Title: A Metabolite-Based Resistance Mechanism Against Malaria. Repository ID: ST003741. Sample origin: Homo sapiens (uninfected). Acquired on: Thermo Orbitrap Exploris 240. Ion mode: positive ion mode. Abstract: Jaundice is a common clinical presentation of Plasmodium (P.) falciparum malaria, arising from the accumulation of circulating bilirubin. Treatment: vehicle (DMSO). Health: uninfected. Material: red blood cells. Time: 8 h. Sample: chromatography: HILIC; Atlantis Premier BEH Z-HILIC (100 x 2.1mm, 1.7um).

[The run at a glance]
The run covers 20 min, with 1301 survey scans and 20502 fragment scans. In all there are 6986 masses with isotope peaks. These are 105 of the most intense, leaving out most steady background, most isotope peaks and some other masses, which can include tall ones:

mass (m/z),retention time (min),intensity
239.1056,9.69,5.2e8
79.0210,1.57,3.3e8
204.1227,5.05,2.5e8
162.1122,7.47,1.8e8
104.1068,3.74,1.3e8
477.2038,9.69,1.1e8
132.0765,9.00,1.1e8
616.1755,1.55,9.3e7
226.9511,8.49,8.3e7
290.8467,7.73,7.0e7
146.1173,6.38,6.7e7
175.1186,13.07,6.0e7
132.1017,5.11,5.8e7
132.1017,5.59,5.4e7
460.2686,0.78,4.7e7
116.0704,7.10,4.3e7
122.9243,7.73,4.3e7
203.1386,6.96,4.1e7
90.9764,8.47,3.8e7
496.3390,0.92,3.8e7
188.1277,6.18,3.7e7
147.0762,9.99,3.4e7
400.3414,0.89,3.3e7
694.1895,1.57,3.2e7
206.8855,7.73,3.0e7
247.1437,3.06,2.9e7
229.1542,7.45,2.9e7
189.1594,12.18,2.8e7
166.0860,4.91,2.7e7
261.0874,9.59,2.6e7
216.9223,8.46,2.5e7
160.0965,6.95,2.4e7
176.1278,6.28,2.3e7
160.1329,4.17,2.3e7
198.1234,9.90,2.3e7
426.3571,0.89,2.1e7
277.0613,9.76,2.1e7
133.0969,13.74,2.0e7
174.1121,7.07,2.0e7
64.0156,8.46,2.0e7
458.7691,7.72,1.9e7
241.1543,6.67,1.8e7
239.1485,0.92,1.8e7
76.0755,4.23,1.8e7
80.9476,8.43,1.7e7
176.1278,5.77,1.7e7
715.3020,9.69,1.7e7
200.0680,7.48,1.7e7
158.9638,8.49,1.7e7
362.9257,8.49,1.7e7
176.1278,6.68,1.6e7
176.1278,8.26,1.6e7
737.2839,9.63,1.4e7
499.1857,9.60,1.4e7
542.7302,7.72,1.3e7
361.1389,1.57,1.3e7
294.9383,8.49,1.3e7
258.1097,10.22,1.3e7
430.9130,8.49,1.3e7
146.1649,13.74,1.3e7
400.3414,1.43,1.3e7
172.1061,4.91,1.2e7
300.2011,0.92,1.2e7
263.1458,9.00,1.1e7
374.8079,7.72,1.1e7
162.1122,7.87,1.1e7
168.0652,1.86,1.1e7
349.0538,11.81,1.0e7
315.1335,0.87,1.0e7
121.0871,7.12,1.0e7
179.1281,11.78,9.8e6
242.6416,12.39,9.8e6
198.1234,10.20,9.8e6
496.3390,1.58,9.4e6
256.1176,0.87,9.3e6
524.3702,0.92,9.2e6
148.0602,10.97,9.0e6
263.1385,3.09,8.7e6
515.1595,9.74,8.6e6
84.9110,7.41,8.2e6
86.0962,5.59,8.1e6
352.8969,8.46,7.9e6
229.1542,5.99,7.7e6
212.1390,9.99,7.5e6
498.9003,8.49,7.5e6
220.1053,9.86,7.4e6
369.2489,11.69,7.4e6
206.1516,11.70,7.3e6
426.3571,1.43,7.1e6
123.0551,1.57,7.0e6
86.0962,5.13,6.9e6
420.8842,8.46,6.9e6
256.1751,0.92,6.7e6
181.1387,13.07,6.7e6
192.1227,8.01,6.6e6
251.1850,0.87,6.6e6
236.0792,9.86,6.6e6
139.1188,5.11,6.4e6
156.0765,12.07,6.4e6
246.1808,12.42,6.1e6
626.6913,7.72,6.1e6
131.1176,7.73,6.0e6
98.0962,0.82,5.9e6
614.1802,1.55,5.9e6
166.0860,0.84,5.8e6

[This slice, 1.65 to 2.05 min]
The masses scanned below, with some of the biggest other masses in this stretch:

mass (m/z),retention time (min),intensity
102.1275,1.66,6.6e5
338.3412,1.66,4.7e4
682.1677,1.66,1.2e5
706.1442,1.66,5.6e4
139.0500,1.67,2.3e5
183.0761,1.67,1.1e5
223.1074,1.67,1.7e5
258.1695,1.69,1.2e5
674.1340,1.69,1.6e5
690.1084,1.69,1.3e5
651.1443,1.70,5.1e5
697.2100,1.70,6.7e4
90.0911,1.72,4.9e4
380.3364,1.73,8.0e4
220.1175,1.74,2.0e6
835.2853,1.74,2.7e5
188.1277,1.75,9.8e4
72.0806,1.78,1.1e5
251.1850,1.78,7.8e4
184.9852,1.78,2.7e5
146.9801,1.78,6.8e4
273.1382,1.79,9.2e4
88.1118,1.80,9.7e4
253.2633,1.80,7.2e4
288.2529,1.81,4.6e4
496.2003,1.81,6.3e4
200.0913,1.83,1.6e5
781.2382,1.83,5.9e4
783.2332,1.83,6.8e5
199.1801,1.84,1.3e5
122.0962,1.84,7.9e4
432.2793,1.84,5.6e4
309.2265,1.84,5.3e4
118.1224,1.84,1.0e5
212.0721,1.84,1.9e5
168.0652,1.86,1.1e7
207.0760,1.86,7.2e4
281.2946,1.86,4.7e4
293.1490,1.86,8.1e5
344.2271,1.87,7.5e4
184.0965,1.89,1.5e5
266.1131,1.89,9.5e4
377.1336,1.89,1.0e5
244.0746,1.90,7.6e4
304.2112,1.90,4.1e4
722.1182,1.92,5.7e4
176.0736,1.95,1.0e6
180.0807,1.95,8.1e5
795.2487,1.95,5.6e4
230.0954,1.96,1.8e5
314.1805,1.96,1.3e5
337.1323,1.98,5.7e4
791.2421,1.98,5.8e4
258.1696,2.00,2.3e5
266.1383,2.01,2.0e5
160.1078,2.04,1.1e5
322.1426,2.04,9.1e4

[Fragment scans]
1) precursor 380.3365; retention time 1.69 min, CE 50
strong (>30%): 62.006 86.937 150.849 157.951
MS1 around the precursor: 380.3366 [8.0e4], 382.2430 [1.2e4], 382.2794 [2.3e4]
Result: Ion formula probably C20H46NO5+. A better scan would help confirm this. Much of the strong signal is not assigned to this ion.

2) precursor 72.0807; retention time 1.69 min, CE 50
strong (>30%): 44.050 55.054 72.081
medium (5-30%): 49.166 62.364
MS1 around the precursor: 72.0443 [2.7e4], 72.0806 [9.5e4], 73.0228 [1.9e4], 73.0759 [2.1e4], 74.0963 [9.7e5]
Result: Likely formula C4H9N ([M+H]+, ion C4H10N+).
Peaks:
- 72.081: precursor
- 55.054: C4H7+ (loss of NH3)
- 44.050: C2H6N+ (loss of C2H4)
Ranked candidates for C4H9N [M+H]+:
- Pyrrolidine, C1CCNC1, p=0.34
- butan-1-imine, CCCC=N, p=0.03
- none of these, p=0.63

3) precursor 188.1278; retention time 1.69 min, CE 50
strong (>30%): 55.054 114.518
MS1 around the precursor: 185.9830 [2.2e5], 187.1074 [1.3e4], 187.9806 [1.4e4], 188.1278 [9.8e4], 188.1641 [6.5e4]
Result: Composition C9H18NO3+; not identified further. A better scan would help confirm this.
Peaks:
- 55.054: C4H7+

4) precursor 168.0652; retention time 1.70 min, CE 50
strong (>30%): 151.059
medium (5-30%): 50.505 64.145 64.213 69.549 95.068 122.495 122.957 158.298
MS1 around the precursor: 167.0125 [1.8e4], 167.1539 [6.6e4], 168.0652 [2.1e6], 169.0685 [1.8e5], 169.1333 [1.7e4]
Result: Ion formula probably C8H10NO3+. Much of the strong signal is not assigned to this ion.

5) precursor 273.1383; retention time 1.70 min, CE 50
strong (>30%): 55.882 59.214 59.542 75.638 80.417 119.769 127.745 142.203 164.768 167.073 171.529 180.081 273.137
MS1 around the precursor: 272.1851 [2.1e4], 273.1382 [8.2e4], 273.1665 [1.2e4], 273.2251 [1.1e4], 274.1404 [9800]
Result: Likely formula C19H16N2 ([M+H]+, ion C19H17N2+). Much of the strong signal is not assigned to this ion.

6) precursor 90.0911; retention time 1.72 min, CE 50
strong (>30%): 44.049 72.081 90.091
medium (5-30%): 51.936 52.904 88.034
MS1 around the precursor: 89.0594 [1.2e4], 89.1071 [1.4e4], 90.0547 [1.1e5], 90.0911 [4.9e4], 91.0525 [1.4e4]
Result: [M+H]+ of C4H11NO, probably Dimethylethanolamine, CN(C)CCO. Class: Organonitrogen compounds. The spectrum may be mixed.
Peaks:
- 90.091: precursor
- 72.081: C4H10N+ (loss of H2O)
- 44.049: C2H6N+ (loss of C2H6O)
Ranked candidates for C4H11NO [M+H]+:
- Dimethylethanolamine, CN(C)CCO, p=0.76
- none of these, p=0.24

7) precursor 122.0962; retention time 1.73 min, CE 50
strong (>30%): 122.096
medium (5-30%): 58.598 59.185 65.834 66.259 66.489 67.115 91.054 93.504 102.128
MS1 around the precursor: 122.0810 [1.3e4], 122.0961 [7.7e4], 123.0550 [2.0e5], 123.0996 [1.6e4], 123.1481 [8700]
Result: Composition C8H12N+; not identified further. A better scan would help confirm this.

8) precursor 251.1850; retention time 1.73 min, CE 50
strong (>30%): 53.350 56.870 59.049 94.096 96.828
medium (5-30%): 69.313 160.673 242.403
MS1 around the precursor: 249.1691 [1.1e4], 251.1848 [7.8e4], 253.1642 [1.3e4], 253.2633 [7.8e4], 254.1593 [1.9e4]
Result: Composition C12H27O5+; not identified further. A better scan would help confirm this. Much of the strong signal is not assigned to this ion.

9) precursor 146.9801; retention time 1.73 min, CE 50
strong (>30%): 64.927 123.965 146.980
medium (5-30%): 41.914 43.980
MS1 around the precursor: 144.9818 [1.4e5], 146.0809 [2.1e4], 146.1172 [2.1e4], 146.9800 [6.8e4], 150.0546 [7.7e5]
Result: Likely inorganic or metal-containing ion.

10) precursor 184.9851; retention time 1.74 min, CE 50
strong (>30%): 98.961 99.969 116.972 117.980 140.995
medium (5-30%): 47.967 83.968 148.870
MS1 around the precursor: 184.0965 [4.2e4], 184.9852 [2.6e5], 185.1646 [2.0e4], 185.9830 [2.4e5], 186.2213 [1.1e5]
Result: Likely inorganic or metal-containing ion.

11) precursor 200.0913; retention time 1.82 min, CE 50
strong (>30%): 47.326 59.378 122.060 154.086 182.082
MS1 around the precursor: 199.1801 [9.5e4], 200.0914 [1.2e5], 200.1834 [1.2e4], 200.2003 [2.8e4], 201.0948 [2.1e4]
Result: Composition C9H14NO4+; not identified further.
Peaks:
- 182.082: C9H12NO3+ (loss of H2O)
- 154.086: C8H12NO2+ (loss of CH2O2)
- 122.060: C7H8NO+ (loss of C2H6O3)
Ranked candidates for C9H13NO4 [M+H]+:
- 2-(4-acetyl-5-methyl-2-oxopyrrolidin-3-yl)acetic acid, CC(=O)C1C(C)NC(=O)C1CC(=O)O, p=0.06
- CC1(C)C(O)C(N)=CC(=O)C1C(=O)O (in silico), p=0.04
- none of these, p=0.90

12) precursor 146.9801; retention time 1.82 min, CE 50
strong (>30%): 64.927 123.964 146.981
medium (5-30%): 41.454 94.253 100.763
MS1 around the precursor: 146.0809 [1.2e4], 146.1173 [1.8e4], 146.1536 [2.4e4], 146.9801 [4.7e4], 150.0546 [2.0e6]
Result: Likely inorganic or metal-containing ion.

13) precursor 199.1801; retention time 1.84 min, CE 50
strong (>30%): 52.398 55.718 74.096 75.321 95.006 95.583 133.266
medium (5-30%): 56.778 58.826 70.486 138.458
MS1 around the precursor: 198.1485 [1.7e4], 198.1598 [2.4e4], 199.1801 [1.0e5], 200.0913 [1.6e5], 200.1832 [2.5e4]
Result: Composition C11H23N2O+; not identified further. A better scan would help confirm this. Much of the strong signal is not assigned to this ion.

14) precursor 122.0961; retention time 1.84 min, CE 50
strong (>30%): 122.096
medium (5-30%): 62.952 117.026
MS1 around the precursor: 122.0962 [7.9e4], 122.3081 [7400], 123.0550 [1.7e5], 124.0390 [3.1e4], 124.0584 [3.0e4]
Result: Composition C8H12N+; not identified further. A better scan would help confirm this.

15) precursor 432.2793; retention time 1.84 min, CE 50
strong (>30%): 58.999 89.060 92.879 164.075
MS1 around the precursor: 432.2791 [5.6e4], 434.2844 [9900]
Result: Ion formula probably C18H42NO10+. A better scan would help confirm this.

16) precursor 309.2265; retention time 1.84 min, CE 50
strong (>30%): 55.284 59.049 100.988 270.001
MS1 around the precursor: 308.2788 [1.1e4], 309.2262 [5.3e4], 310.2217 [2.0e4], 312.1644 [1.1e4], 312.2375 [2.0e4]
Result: Likely formula C15H32O6 ([M+H]+, ion C15H33O6+).

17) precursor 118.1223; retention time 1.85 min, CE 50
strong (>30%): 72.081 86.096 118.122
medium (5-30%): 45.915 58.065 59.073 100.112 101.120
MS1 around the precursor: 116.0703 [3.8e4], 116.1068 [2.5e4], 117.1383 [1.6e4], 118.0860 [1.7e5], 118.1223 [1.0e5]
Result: Likely formula C6H15NO ([M+H]+, ion C6H16NO+). The spectrum may be mixed.
Peaks:
- 118.122: precursor
- 100.112: C6H14N+ (loss of H2O)
- 86.096: C5H12N+ (loss of CH4O)
- 72.081: C4H10N+ (loss of C2H6O)
- 58.065: C3H8N+ (loss of C3H8O)

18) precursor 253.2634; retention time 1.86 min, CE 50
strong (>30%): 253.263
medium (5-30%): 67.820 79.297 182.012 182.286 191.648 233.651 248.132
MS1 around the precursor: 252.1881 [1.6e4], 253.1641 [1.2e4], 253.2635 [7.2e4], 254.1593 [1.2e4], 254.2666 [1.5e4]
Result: Ion formula probably C16H33N2+. A better scan would help confirm this. Much of the strong signal is not assigned to this ion.

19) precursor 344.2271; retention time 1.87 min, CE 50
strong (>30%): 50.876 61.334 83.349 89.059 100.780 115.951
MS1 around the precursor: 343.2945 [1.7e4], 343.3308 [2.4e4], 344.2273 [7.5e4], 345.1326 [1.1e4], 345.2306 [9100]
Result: Ion formula probably C14H34NO8+. A better scan would help confirm this. Much of the strong signal is not assigned to this ion.

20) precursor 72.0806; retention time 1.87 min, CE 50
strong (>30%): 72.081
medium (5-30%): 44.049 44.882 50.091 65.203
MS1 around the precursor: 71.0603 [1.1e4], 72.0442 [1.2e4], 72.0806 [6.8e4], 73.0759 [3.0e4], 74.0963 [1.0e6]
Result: Composition C4H10N+; not identified further. A better scan would help confirm this.

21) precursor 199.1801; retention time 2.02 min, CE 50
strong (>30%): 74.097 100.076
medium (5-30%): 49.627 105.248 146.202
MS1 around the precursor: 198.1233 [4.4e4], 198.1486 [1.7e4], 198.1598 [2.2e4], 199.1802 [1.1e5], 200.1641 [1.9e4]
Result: Likely formula C11H22N2O ([M+H]+, ion C11H23N2O+).
Peaks:
- 100.076: C5H10NO+ (loss of C6H13N)
- 74.097: C4H12N+
Ranked candidates for C11H22N2O [M+H]+:
- 3-cyclohexyl-1,1-diethylurea, CCN(CC)C(=O)NC1CCCCC1, p=0.22
- none of these, p=0.78

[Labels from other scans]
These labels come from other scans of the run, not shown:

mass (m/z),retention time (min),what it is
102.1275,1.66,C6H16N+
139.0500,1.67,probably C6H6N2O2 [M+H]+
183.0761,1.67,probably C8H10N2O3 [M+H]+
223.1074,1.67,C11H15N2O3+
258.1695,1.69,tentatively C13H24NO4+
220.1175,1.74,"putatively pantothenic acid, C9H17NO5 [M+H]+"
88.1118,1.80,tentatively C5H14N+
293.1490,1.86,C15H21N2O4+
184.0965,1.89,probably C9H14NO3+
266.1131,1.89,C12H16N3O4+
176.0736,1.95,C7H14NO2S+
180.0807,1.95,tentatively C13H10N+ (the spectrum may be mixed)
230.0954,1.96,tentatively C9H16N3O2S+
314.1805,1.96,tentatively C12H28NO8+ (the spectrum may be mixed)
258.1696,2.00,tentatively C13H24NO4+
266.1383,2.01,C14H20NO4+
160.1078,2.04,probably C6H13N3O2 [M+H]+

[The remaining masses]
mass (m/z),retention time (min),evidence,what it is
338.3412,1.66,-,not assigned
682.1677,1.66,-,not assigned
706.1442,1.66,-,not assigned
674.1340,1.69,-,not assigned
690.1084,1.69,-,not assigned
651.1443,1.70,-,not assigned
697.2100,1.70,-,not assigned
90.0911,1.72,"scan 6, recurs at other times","likely Dimethylethanolamine, C4H11NO [M+H]+ (the spectrum may be mixed) (perhaps background, or a peak's tail)"
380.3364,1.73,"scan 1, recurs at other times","tentatively C20H46NO5+ (the spectrum may be mixed) (perhaps background, or a peak's tail)"
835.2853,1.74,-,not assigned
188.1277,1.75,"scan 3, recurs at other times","probably C9H18NO3+ (perhaps background, or a peak's tail)"
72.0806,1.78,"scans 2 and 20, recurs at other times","probably C4H9N [M+H]+ (perhaps background, or a peak's tail)"
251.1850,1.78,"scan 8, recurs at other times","probably C12H27O5+ (the spectrum may be mixed) (perhaps background, or a peak's tail)"
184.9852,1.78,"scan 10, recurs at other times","probably an inorganic or metal-containing ion (perhaps background, or a peak's tail)"
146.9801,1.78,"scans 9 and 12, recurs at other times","probably an inorganic or metal-containing ion (perhaps background, or a peak's tail)"
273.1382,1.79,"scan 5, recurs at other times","probably C19H16N2 [M+H]+ (the spectrum may be mixed) (perhaps background, or a peak's tail)"
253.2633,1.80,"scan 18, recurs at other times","tentatively C16H33N2+ (the spectrum may be mixed) (perhaps background, or a peak's tail)"
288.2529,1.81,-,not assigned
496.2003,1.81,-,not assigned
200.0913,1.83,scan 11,C9H14NO4+
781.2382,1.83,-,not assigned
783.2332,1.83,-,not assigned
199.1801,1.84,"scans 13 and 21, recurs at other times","probably C11H22N2O [M+H]+ (perhaps background, or a peak's tail)"
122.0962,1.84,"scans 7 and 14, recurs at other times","probably C8H12N+ (perhaps background, or a peak's tail)"
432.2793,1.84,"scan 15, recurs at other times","tentatively C18H42NO10+ (perhaps background, or a peak's tail)"
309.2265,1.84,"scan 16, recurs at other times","probably C15H32O6 [M+H]+ (perhaps background, or a peak's tail)"
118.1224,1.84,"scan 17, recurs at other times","probably C6H15NO [M+H]+ (the spectrum may be mixed) (perhaps background, or a peak's tail)"
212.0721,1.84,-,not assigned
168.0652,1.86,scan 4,tentatively C8H10NO3+ (the spectrum may be mixed)
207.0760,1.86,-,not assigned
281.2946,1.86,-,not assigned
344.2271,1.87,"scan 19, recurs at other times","tentatively C14H34NO8+ (the spectrum may be mixed) (perhaps background, or a peak's tail)"
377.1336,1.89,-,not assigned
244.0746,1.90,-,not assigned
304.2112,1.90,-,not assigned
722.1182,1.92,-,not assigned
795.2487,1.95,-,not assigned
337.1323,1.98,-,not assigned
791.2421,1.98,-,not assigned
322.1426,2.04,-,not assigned